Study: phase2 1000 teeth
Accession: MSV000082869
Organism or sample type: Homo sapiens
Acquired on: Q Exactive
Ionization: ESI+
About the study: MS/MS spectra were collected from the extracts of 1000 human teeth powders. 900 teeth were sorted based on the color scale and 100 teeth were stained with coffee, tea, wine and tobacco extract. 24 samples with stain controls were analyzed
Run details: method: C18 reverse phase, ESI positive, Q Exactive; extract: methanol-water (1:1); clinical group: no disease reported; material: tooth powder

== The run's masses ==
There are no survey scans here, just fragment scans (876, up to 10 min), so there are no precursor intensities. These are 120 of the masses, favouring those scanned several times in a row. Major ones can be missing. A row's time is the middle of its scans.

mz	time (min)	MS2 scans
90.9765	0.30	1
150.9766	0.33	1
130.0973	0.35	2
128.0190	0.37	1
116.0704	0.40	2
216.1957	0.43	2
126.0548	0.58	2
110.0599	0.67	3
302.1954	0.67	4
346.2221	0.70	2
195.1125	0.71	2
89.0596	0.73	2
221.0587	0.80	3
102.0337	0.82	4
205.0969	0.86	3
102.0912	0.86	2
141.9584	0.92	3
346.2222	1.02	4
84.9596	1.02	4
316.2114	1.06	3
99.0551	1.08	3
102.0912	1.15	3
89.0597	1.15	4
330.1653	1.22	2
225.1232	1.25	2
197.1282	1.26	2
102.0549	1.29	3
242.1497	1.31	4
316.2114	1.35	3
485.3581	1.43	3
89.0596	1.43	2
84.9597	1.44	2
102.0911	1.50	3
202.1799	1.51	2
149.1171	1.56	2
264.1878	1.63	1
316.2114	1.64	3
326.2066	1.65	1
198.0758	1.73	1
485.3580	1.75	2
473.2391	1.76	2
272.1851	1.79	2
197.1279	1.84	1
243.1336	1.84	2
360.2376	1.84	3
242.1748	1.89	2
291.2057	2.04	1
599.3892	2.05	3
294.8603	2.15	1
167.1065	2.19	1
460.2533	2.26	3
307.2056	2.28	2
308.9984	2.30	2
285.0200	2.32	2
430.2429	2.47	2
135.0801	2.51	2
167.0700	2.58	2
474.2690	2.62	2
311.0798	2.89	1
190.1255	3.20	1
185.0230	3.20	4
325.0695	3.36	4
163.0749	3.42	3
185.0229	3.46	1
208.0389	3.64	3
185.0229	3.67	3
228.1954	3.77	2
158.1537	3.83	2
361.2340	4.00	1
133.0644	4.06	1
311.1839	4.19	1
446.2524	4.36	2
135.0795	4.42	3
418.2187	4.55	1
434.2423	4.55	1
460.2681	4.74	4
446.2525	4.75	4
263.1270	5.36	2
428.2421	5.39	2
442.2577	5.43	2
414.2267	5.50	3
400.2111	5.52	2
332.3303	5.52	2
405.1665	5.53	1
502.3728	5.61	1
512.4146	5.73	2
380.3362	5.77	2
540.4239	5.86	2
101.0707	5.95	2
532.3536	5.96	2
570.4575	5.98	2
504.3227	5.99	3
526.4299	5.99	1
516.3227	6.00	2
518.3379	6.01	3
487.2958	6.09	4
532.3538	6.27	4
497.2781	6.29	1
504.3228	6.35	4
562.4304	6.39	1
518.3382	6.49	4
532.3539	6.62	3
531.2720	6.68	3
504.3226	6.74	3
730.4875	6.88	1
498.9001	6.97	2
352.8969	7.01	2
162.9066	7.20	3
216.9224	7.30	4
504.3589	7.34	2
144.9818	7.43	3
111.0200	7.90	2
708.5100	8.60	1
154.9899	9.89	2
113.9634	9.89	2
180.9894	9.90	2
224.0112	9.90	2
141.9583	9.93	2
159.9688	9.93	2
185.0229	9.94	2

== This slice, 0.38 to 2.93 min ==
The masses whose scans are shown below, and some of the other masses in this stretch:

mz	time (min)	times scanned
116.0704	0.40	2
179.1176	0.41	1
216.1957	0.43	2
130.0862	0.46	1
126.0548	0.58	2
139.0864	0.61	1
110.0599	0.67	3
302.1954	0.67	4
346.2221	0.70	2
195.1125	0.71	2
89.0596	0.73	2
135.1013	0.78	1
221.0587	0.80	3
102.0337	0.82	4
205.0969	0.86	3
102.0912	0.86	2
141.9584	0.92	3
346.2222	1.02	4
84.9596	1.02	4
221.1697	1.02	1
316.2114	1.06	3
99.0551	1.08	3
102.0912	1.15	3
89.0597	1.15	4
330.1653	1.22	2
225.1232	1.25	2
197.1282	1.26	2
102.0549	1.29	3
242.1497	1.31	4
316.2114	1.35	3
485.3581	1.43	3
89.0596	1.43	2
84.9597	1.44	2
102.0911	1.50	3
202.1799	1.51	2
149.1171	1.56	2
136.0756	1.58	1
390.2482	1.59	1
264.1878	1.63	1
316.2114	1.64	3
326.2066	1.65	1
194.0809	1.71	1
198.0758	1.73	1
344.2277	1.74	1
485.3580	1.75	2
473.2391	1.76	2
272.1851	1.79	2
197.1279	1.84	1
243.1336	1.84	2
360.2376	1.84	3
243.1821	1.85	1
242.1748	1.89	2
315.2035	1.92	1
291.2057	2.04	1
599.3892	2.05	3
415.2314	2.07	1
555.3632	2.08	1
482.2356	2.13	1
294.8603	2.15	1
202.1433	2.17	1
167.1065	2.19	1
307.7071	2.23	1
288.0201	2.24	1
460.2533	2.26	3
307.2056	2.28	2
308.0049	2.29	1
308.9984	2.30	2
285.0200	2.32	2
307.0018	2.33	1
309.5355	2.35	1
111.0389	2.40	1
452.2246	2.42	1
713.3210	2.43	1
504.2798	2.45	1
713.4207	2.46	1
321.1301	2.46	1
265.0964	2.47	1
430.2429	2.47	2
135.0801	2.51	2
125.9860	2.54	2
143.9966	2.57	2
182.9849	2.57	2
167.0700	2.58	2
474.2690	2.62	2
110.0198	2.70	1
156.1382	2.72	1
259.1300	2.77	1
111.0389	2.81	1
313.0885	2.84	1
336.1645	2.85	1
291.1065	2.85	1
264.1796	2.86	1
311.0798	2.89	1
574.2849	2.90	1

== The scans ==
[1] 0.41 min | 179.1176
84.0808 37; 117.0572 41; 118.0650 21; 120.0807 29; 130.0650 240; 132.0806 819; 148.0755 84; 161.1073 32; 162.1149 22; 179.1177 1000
Tentative: Nicotine-N-oxide (C10H14N2O, [M+H]+), C[N+]1([O-])CCCC1c1cccnc1, or a close isomer.
Assigned peaks: 84.0808 = C5H10N+; 118.0650 = C8H8N+; 130.0650 = C9H8N+; 132.0806 = C9H10N+; 148.0755 = C9H10NO+; 161.1073 = C10H13N2+; 179.1177 = C10H15N2O+ precursor

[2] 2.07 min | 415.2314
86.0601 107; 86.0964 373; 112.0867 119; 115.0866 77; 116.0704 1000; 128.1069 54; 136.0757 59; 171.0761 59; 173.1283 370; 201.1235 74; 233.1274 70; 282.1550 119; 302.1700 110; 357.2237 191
By mass alone: 171.0761 C7H11N2O3+, 136.0757 C8H10NO+, 116.0704 C5H10NO2+, 115.0866 C5H11N2O+, 112.0867 C5H10N3+, 86.0964 C5H12N+, 86.0601 C4H8NO+. No formula scored well. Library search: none.

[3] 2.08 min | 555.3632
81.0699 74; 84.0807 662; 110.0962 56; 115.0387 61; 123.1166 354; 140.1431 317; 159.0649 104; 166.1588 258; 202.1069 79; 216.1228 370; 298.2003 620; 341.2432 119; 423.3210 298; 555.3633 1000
C29H51N2O8+; most likely C29H50N2O8 as [M+H]+. No structure assigned. Estimated probability 0.88.
Assigned peaks: 81.0699 = C6H9+; 84.0807 = C5H10N+; 110.0962 = C7H12N+; 115.0387 = C5H7O3+; 123.1166 = C9H15+; 140.1431 = C9H18N+; 159.0649 = C7H11O4+; 166.1588 = C11H20N+; 202.1069 = C9H16NO4+; 216.1228 = C10H18NO4+; 298.2003 = C16H28NO4+; 341.2432 = C18H33N2O4+; 423.3210 = C24H43N2O4+; 555.3633 = C29H51N2O8+ precursor

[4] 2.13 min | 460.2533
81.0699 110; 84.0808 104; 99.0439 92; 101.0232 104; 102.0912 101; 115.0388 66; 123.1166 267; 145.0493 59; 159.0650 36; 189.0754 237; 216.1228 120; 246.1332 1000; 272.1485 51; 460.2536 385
C22H38NO9+; most likely C22H37NO9 as [M+H]+. No structure assigned. Estimated probability 0.87.
Candidates for C22H37NO9 [M+H]+, with the chance of each: COC(=O)CCC(=O)OC1CC(C)(C)N(CCOC(=O)CCC(=O)OCCO)C(C)(C)C1 (in silico): 20%; not listed: 80%
Assigned peaks: 81.0699 = C6H9+; 84.0808 = C5H10N+; 99.0439 = C5H7O2+; 101.0232 = C4H5O3+; 102.0912 = C5H12NO+; 115.0388 = C5H7O3+; 123.1166 = C9H15+; 145.0493 = C6H9O4+; 189.0754 = C8H13O5+; 216.1228 = C10H18NO4+; 246.1332 = C11H20NO5+; 272.1485 = C13H22NO5+; 460.2536 = C22H38NO9+ precursor

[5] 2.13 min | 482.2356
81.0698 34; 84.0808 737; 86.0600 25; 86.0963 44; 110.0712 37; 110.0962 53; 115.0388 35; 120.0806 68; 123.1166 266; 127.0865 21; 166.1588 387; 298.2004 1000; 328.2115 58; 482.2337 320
C22H37NNaO9+; most likely C22H37NO9 as [M+Na]+. No structure assigned. This ion alone may not settle the call. Estimated probability 0.81.
Assigned peaks: 84.0808 = C5H10N+; 86.0963 = C5H12N+; 110.0962 = C7H12N+; 120.0806 = C8H10N+; 123.1166 = C9H15+; 166.1588 = C11H20N+; 298.2004 = C16H28NO4+; 328.2115 = C17H30NO5+; 482.2337 = C22H37NNaO9+ precursor

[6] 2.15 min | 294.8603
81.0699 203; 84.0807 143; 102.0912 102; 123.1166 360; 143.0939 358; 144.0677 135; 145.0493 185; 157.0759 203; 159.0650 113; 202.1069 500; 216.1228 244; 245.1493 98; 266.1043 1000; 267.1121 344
By mass alone: 84.0807 C5H10N+, 81.0699 C6H9+. No formula scored well. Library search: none.

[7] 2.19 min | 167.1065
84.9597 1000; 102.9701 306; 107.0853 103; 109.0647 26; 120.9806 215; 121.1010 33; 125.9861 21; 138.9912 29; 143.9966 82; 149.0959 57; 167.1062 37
Tentative composition C10H15O2+. May be an in-source fragment. Much of the strong signal is not assigned to this ion.

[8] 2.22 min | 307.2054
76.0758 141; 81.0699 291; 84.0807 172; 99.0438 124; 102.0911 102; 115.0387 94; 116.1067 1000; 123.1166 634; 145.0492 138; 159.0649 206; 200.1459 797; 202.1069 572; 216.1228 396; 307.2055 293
By mass alone: 123.1166 C9H15+, 84.0807 C5H10N+, 81.0699 C6H9+, 76.0758 C3H10NO+. No formula scored well. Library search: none.

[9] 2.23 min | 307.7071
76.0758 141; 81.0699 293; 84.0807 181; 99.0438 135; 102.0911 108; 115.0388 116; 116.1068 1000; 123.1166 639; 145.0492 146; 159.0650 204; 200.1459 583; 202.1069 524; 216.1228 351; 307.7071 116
By mass alone: 84.0807 C5H10N+, 81.0699 C6H9+, 76.0758 C3H10NO+. No formula scored well. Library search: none.

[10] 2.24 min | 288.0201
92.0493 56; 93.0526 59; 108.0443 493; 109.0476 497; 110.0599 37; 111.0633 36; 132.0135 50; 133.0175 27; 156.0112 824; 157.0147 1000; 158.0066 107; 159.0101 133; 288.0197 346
[M+H]+ of C10H10ClN3O3S, probably Cc1onc(NS(=O)(=O)c2ccc(N)cc2)c1Cl. Estimated probability 0.73.
Candidates for C10H10ClN3O3S [M+H]+, with the chance of each: Cc1onc(NS(=O)(=O)c2ccc(N)cc2)c1Cl: 73%; not listed: 27%
Assigned peaks: 92.0493 = C6H6N+ (*c1ccc(N)cc1); 108.0443 = C6H6NO+; 156.0112 = C6H6NO2S+ (*S(=O)(=O)c1ccc(N)cc1); 159.0101 = C6H7O3S+; 288.0197 = C10H11ClN3O3S+ precursor

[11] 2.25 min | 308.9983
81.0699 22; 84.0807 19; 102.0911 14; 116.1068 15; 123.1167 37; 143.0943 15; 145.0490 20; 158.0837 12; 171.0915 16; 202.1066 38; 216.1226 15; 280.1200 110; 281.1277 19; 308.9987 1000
By mass alone: 84.0807 C5H10N+, 81.0699 C6H9+. No formula scored well. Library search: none.

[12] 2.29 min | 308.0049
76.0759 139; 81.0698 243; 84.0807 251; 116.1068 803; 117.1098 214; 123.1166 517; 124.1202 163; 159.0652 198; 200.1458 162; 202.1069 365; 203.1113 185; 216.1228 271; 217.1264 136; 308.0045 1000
By mass alone: 84.0807 C5H10N+, 81.0698 C6H9+, 76.0759 C3H10NO+. No formula scored well. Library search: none.

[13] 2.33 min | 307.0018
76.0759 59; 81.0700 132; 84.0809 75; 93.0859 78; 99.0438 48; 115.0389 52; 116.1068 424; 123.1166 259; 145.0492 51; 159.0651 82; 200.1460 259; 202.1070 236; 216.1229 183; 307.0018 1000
The ion is C10H9ClN4NaO2S+. This ion alone may not settle the call. Much of the strong signal is not assigned to this ion.

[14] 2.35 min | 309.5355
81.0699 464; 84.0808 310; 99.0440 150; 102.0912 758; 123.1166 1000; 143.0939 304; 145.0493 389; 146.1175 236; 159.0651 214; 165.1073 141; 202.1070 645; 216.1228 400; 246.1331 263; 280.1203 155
By mass alone: 84.0808 C5H10N+, 81.0699 C6H9+. No formula scored well. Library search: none.

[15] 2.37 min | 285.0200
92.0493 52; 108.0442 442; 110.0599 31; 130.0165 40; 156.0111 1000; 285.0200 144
Putatively Sulfachloropyridazine (C10H9ClN4O2S, [M+H]+): c1cc(N)ccc1S(=O)(=O)Nc1ccc(Cl)nn1.
Assigned peaks: 92.0493 = C6H6N+ (*c1ccc(N)cc1); 108.0442 = C6H6NO+; 110.0599 = C6H8NO+; 130.0165 = C4H5ClN3+ (*Nc1ccc(Cl)nn1); 156.0111 = C6H6NO2S+ (*S(=O)(=O)c1ccc(N)cc1); 285.0200 = C10H10ClN4O2S+ precursor

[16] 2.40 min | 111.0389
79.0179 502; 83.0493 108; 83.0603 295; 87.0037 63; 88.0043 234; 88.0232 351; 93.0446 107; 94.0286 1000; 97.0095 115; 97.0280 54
No formula scored well. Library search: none.

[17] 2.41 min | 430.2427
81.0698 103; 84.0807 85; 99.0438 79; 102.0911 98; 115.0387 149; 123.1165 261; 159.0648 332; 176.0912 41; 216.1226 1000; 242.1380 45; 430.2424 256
[M+H]+ of C21H35NO8, probably COC(=O)CCC(=O)OCCN1C(C)(C)CC(OC(=O)CCC(=O)OC)CC1(C)C. Estimated probability 0.78.
Candidates for C21H35NO8 [M+H]+, with the chance of each: COC(=O)CCC(=O)OCCN1C(C)(C)CC(OC(=O)CCC(=O)OC)CC1(C)C: 78%; not listed: 22%
Assigned peaks: 81.0698 = C6H9+; 84.0807 = C5H10N+ tetrahydropyridinium (piperidine type); 99.0438 = C5H7O2+; 102.0911 = C5H12NO+; 115.0387 = C5H7O3+ (*C(=O)CCC(=O)OC); 123.1165 = C9H15+; 159.0648 = C7H11O4+ (*CCOC(=O)CCC(=O)OC); 176.0912 = C7H14NO4+; 216.1226 = C10H18NO4+; 242.1380 = C12H20NO4+; 430.2424 = C21H36NO8+ precursor

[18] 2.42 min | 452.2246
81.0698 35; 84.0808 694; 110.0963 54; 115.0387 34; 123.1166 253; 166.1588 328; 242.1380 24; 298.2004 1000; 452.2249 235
Appears at about the same time as scan 17, and the two masses fit one molecule, C21H35NO8, as [M+H]+ there and [M+Na]+ here. Tentatively COC(=O)CCC(=O)OCCN1C(C)(C)CC(OC(=O)CCC(=O)OC)CC1(C)C (C21H35NO8, [M+Na]+). Estimated probability 0.52.
Candidates for C21H35NO8 [M+Na]+, with the chance of each: COC(=O)CCC(=O)OCCN1C(C)(C)CC(OC(=O)CCC(=O)OC)CC1(C)C: 52%; not listed: 48%
Assigned peaks: 84.0808 = C5H10N+; 110.0963 = C7H12N+; 123.1166 = C9H15+; 166.1588 = C11H20N+; 298.2004 = C16H28NO4+; 452.2249 = C21H35NNaO8+ precursor

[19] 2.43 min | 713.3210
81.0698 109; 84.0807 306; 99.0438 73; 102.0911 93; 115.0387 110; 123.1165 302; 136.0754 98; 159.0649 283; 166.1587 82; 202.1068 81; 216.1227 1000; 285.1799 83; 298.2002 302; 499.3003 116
The ion is best explained as C26H53N2O20+.
Assigned peaks: 81.0698 = C6H9+; 84.0807 = C5H10N+; 99.0438 = C5H7O2+; 102.0911 = C5H12NO+; 115.0387 = C5H7O3+; 123.1165 = C9H15+; 136.0754 = C8H10NO+; 159.0649 = C7H11O4+; 166.1587 = C11H20N+; 202.1068 = C9H16NO4+; 216.1227 = C10H18NO4+; 285.1799 = C14H25N2O4+; 298.2002 = C16H28NO4+; 499.3003 = C25H43N2O8+

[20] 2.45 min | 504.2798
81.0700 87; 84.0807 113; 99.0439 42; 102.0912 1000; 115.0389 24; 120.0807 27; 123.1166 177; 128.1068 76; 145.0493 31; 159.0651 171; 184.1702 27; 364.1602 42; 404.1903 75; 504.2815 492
Tentative formulas, best first: C24H42NO10+ 0.81. Assuming C24H42NO10+: assigned ions: 404.1903 C18H30NO9+, 364.1602 C15H26NO9+, 159.0651 C7H11O4+, 123.1166 C9H15+, 99.0439 C5H7O2+, 81.0700 C6H9+. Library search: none.

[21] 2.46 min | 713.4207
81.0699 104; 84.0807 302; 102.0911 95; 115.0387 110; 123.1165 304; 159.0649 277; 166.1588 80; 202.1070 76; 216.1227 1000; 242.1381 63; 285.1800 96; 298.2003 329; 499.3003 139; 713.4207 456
Tentative composition C36H61N2O12+. Estimated probability 0.67.
Assigned peaks: 81.0699 = C6H9+; 84.0807 = C5H10N+; 102.0911 = C5H12NO+; 115.0387 = C5H7O3+; 123.1165 = C9H15+; 159.0649 = C7H11O4+; 166.1588 = C11H20N+; 202.1070 = C9H16NO4+; 216.1227 = C10H18NO4+; 242.1381 = C12H20NO4+; 285.1800 = C14H25N2O4+; 298.2003 = C16H28NO4+; 499.3003 = C25H43N2O8+; 713.4207 = C36H61N2O12+ precursor

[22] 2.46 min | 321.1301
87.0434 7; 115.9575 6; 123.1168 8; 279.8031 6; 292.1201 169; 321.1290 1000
The ion is C15H22NaO6+. This ion alone may not settle the call.

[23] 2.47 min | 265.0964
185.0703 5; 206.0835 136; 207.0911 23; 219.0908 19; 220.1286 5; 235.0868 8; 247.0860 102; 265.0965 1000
[M+H]+ of C16H12N2O2, probably Perlolyrine, OCc1ccc(-c2nccc3c2[nH]c2ccccc23)o1. Estimated probability 0.73.
Candidates for C16H12N2O2 [M+H]+, with the chance of each: Perlolyrine, OCc1ccc(-c2nccc3c2[nH]c2ccccc23)o1: 73%; not listed: 27%
Assigned peaks: 206.0835 = C14H10N2+•; 207.0911 = C14H11N2+; 219.0908 = C15H11N2+; 235.0868 = C15H11N2O+; 247.0860 = C16H11N2O+; 265.0965 = C16H13N2O2+ precursor

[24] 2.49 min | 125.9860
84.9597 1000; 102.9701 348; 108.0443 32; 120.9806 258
Reads as calcium adduct ion (CaC3H4NO2+). Estimated probability 0.65.

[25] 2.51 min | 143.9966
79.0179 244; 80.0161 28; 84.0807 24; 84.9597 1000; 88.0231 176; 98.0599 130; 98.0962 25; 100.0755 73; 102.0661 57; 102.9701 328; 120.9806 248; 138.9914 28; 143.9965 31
Reads as calcium adduct ion (CaC3H6NO3+). Estimated probability 0.58.

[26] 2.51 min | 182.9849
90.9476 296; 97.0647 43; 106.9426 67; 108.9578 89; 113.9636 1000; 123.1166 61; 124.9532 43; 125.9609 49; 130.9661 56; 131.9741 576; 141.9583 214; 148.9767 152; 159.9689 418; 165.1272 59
Reads as inorganic or metal-containing ion. Estimated probability 0.80.

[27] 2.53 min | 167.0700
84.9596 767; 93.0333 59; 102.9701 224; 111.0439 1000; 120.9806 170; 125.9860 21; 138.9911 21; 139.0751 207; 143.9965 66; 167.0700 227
Tentatively 3-Ethoxy-4-hydroxybenzaldehyde, CCOc1cc(C=O)ccc1O or a related isomer (C9H10O3, [M+H]+). Estimated probability 0.67. Class: Organooxygen compounds.
Candidates for C9H10O3 [M+H]+, with the chance of each: 3-Ethoxy-4-hydroxybenzaldehyde, CCOc1cc(C=O)ccc1O: 44%; 3-phenyllactic acid, O=C(O)C(O)Cc1ccccc1: 9%; not listed: 47%
Assigned peaks: 93.0333 = C6H5O+; 111.0439 = C6H7O2+; 139.0751 = C8H11O2+; 167.0700 = C9H11O3+ precursor

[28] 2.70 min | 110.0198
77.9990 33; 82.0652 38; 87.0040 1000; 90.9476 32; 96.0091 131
Reads as inorganic or metal-containing ion. Estimated probability 0.92.

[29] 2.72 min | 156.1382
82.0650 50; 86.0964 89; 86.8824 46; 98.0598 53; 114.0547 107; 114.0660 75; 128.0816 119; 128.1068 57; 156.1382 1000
C9H18NO+; most likely C9H17NO as [M+H]+. No structure assigned.

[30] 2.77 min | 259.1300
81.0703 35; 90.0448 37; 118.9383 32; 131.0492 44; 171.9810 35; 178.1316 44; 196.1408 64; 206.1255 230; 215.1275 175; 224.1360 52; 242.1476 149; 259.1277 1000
Tentative composition C11H19N2O5+. May be an in-source fragment.

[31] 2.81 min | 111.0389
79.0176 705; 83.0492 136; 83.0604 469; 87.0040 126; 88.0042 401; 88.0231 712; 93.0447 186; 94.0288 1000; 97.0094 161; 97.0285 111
No formula scored well. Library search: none.

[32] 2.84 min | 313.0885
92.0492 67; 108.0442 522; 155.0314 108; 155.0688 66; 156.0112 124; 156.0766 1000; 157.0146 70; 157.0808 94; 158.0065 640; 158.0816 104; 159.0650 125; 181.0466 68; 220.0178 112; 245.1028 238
By mass alone: 92.0492 C6H6N+. No formula scored well. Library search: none.

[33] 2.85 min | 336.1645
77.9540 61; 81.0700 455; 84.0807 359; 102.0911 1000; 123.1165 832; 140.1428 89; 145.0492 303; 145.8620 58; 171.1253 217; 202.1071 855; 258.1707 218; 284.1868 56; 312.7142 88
Tentative composition C14H26NO8+. This scan alone may not settle the call. Estimated probability 0.77.
Assigned peaks: 81.0700 = C6H9+; 123.1165 = C9H15+; 145.0492 = C6H9O4+; 202.1071 = C9H16NO4+; 258.1707 = C13H24NO4+

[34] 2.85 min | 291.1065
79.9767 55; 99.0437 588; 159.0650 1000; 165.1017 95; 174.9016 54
Tentative composition C12H19O8+. Estimated probability 0.82.
Assigned peaks: 99.0437 = C5H7O2+; 159.0650 = C7H11O4+

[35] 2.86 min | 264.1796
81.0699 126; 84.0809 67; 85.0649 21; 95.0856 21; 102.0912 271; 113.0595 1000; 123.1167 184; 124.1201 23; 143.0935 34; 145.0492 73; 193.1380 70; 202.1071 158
Tentative composition C12H26NO5+. Estimated probability 0.57.
Assigned peaks: 81.0699 = C6H9+; 113.0595 = C6H9O2+; 123.1167 = C9H15+; 145.0492 = C6H9O4+; 202.1071 = C9H16NO4+

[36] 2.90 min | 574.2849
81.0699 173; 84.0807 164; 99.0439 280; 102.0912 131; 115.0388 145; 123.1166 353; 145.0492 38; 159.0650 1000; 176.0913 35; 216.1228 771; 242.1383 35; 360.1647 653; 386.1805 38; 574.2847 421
Tentative composition C27H44NO12+. Estimated probability 0.78.
Assigned peaks: 81.0699 = C6H9+; 84.0807 = C5H10N+; 99.0439 = C5H7O2+; 102.0912 = C5H12NO+; 115.0388 = C5H7O3+; 123.1166 = C9H15+; 159.0650 = C7H11O4+; 216.1228 = C10H18NO4+; 360.1647 = C16H26NO8+; 574.2847 = C27H44NO12+ precursor

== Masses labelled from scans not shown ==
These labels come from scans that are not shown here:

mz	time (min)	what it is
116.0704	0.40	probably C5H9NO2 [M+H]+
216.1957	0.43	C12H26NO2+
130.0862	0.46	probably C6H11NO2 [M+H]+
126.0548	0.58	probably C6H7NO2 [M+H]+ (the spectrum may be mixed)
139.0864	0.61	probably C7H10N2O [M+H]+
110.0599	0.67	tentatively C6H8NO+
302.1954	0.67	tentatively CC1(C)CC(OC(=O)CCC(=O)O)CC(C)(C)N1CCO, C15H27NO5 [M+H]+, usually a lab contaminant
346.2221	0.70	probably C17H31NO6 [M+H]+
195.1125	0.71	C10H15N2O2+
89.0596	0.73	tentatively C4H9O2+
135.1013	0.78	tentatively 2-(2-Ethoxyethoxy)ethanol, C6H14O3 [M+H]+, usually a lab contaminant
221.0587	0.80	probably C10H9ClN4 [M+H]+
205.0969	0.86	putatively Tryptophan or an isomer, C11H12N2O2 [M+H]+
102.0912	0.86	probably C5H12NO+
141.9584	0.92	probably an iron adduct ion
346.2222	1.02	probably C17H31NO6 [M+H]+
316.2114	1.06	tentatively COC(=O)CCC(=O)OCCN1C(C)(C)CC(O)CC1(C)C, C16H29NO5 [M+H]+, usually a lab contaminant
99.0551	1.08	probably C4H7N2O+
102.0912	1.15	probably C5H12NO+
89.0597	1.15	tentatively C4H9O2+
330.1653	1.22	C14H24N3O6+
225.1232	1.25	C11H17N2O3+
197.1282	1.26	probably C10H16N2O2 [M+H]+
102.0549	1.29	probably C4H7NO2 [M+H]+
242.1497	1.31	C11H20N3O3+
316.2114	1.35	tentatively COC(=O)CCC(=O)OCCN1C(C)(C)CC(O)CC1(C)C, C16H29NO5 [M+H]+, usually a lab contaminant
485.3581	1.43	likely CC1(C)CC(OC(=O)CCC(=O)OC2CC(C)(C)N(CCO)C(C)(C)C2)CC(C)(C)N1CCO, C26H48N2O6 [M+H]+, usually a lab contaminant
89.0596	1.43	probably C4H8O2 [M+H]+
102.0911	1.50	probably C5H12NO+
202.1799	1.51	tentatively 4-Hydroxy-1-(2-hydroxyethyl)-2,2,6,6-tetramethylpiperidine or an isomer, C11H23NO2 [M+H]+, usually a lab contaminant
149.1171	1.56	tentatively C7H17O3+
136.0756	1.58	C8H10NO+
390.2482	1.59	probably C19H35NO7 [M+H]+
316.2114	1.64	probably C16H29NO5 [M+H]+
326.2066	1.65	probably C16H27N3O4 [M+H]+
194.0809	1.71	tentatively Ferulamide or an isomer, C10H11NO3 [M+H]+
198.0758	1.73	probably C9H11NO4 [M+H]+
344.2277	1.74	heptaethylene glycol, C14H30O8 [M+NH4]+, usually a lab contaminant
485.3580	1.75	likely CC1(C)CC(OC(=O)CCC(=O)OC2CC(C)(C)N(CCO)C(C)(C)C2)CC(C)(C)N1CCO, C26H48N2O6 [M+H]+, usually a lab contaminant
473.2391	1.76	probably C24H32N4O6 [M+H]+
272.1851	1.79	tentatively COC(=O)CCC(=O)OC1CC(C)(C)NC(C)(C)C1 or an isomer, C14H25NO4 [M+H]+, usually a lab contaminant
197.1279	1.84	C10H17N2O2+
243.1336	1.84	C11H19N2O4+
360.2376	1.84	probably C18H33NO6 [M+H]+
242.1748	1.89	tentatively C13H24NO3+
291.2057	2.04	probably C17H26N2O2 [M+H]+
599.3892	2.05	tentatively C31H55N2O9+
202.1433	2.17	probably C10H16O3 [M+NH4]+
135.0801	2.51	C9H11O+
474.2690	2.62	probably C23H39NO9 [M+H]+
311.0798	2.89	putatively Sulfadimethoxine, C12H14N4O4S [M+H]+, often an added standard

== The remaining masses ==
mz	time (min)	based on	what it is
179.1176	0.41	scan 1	tentatively Nicotine-N-oxide or an isomer, C10H14N2O [M+H]+
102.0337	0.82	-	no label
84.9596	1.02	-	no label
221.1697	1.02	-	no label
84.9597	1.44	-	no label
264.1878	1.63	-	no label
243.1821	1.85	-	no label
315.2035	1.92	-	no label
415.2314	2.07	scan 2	no label
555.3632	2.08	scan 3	probably C29H50N2O8 [M+H]+
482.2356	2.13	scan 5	probably C22H37NO9 [M+Na]+
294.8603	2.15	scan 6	no label
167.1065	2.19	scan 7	tentatively C10H15O2+ (the spectrum may be mixed)
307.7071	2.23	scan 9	no label
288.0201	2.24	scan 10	likely Cc1onc(NS(=O)(=O)c2ccc(N)cc2)c1Cl, C10H10ClN3O3S [M+H]+, often an added standard
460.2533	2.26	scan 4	probably C22H37NO9 [M+H]+
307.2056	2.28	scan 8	no label
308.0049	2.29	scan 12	no label
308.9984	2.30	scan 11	no label
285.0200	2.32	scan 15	putatively Sulfachloropyridazine, C10H9ClN4O2S [M+H]+, often an added standard
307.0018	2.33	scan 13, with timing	probably [M+Na]+ of the molecule that gives 285.0200 (putatively Sulfachloropyridazine), often an added standard
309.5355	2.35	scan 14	no label
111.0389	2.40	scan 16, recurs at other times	no label (perhaps background, or a peak's tail)
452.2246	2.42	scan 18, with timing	probably [M+Na]+ of the molecule that gives 430.2429 (C21H35NO8), usually a lab contaminant
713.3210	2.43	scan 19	C26H53N2O20+
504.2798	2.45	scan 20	no label
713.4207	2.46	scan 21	tentatively C36H61N2O12+
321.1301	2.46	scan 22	probably C15H22NaO6+
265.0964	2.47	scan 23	likely Perlolyrine, C16H12N2O2 [M+H]+
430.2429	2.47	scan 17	likely COC(=O)CCC(=O)OCCN1C(C)(C)CC(OC(=O)CCC(=O)OC)CC1(C)C, C21H35NO8 [M+H]+, usually a lab contaminant
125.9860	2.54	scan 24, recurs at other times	probably a calcium adduct ion (perhaps background, or a peak's tail)
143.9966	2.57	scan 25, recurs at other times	probably a calcium adduct ion (perhaps background, or a peak's tail)
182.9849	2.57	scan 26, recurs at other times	probably an inorganic or metal-containing ion (perhaps background, or a peak's tail)
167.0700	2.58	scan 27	tentatively 3-Ethoxy-4-hydroxybenzaldehyde or an isomer, C9H10O3 [M+H]+
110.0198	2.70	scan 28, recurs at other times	probably an inorganic or metal-containing ion (perhaps background, or a peak's tail)
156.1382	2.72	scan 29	probably C9H17NO [M+H]+
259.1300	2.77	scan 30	tentatively C11H19N2O5+
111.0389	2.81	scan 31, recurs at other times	no label (perhaps background, or a peak's tail)
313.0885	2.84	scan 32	no label
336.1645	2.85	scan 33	tentatively C14H26NO8+
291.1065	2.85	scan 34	tentatively C12H19O8+
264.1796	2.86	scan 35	tentatively C12H26NO5+
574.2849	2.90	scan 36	tentatively C27H44NO12+

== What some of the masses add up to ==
- At 2.32 min, 2 masses probably come from one molecule, putatively Sulfachloropyridazine (C10H9ClN4O2S), often an added standard: 285.0200 [M+H]+ and 307.0018 [M+Na]+.
- At 2.47 min, 2 masses probably come from one molecule, likely COC(=O)CCC(=O)OCCN1C(C)(C)CC(OC(=O)CCC(=O)OC)CC1(C)C (C21H35NO8), usually a lab contaminant: 430.2429 [M+H]+ and 452.2246 [M+Na]+.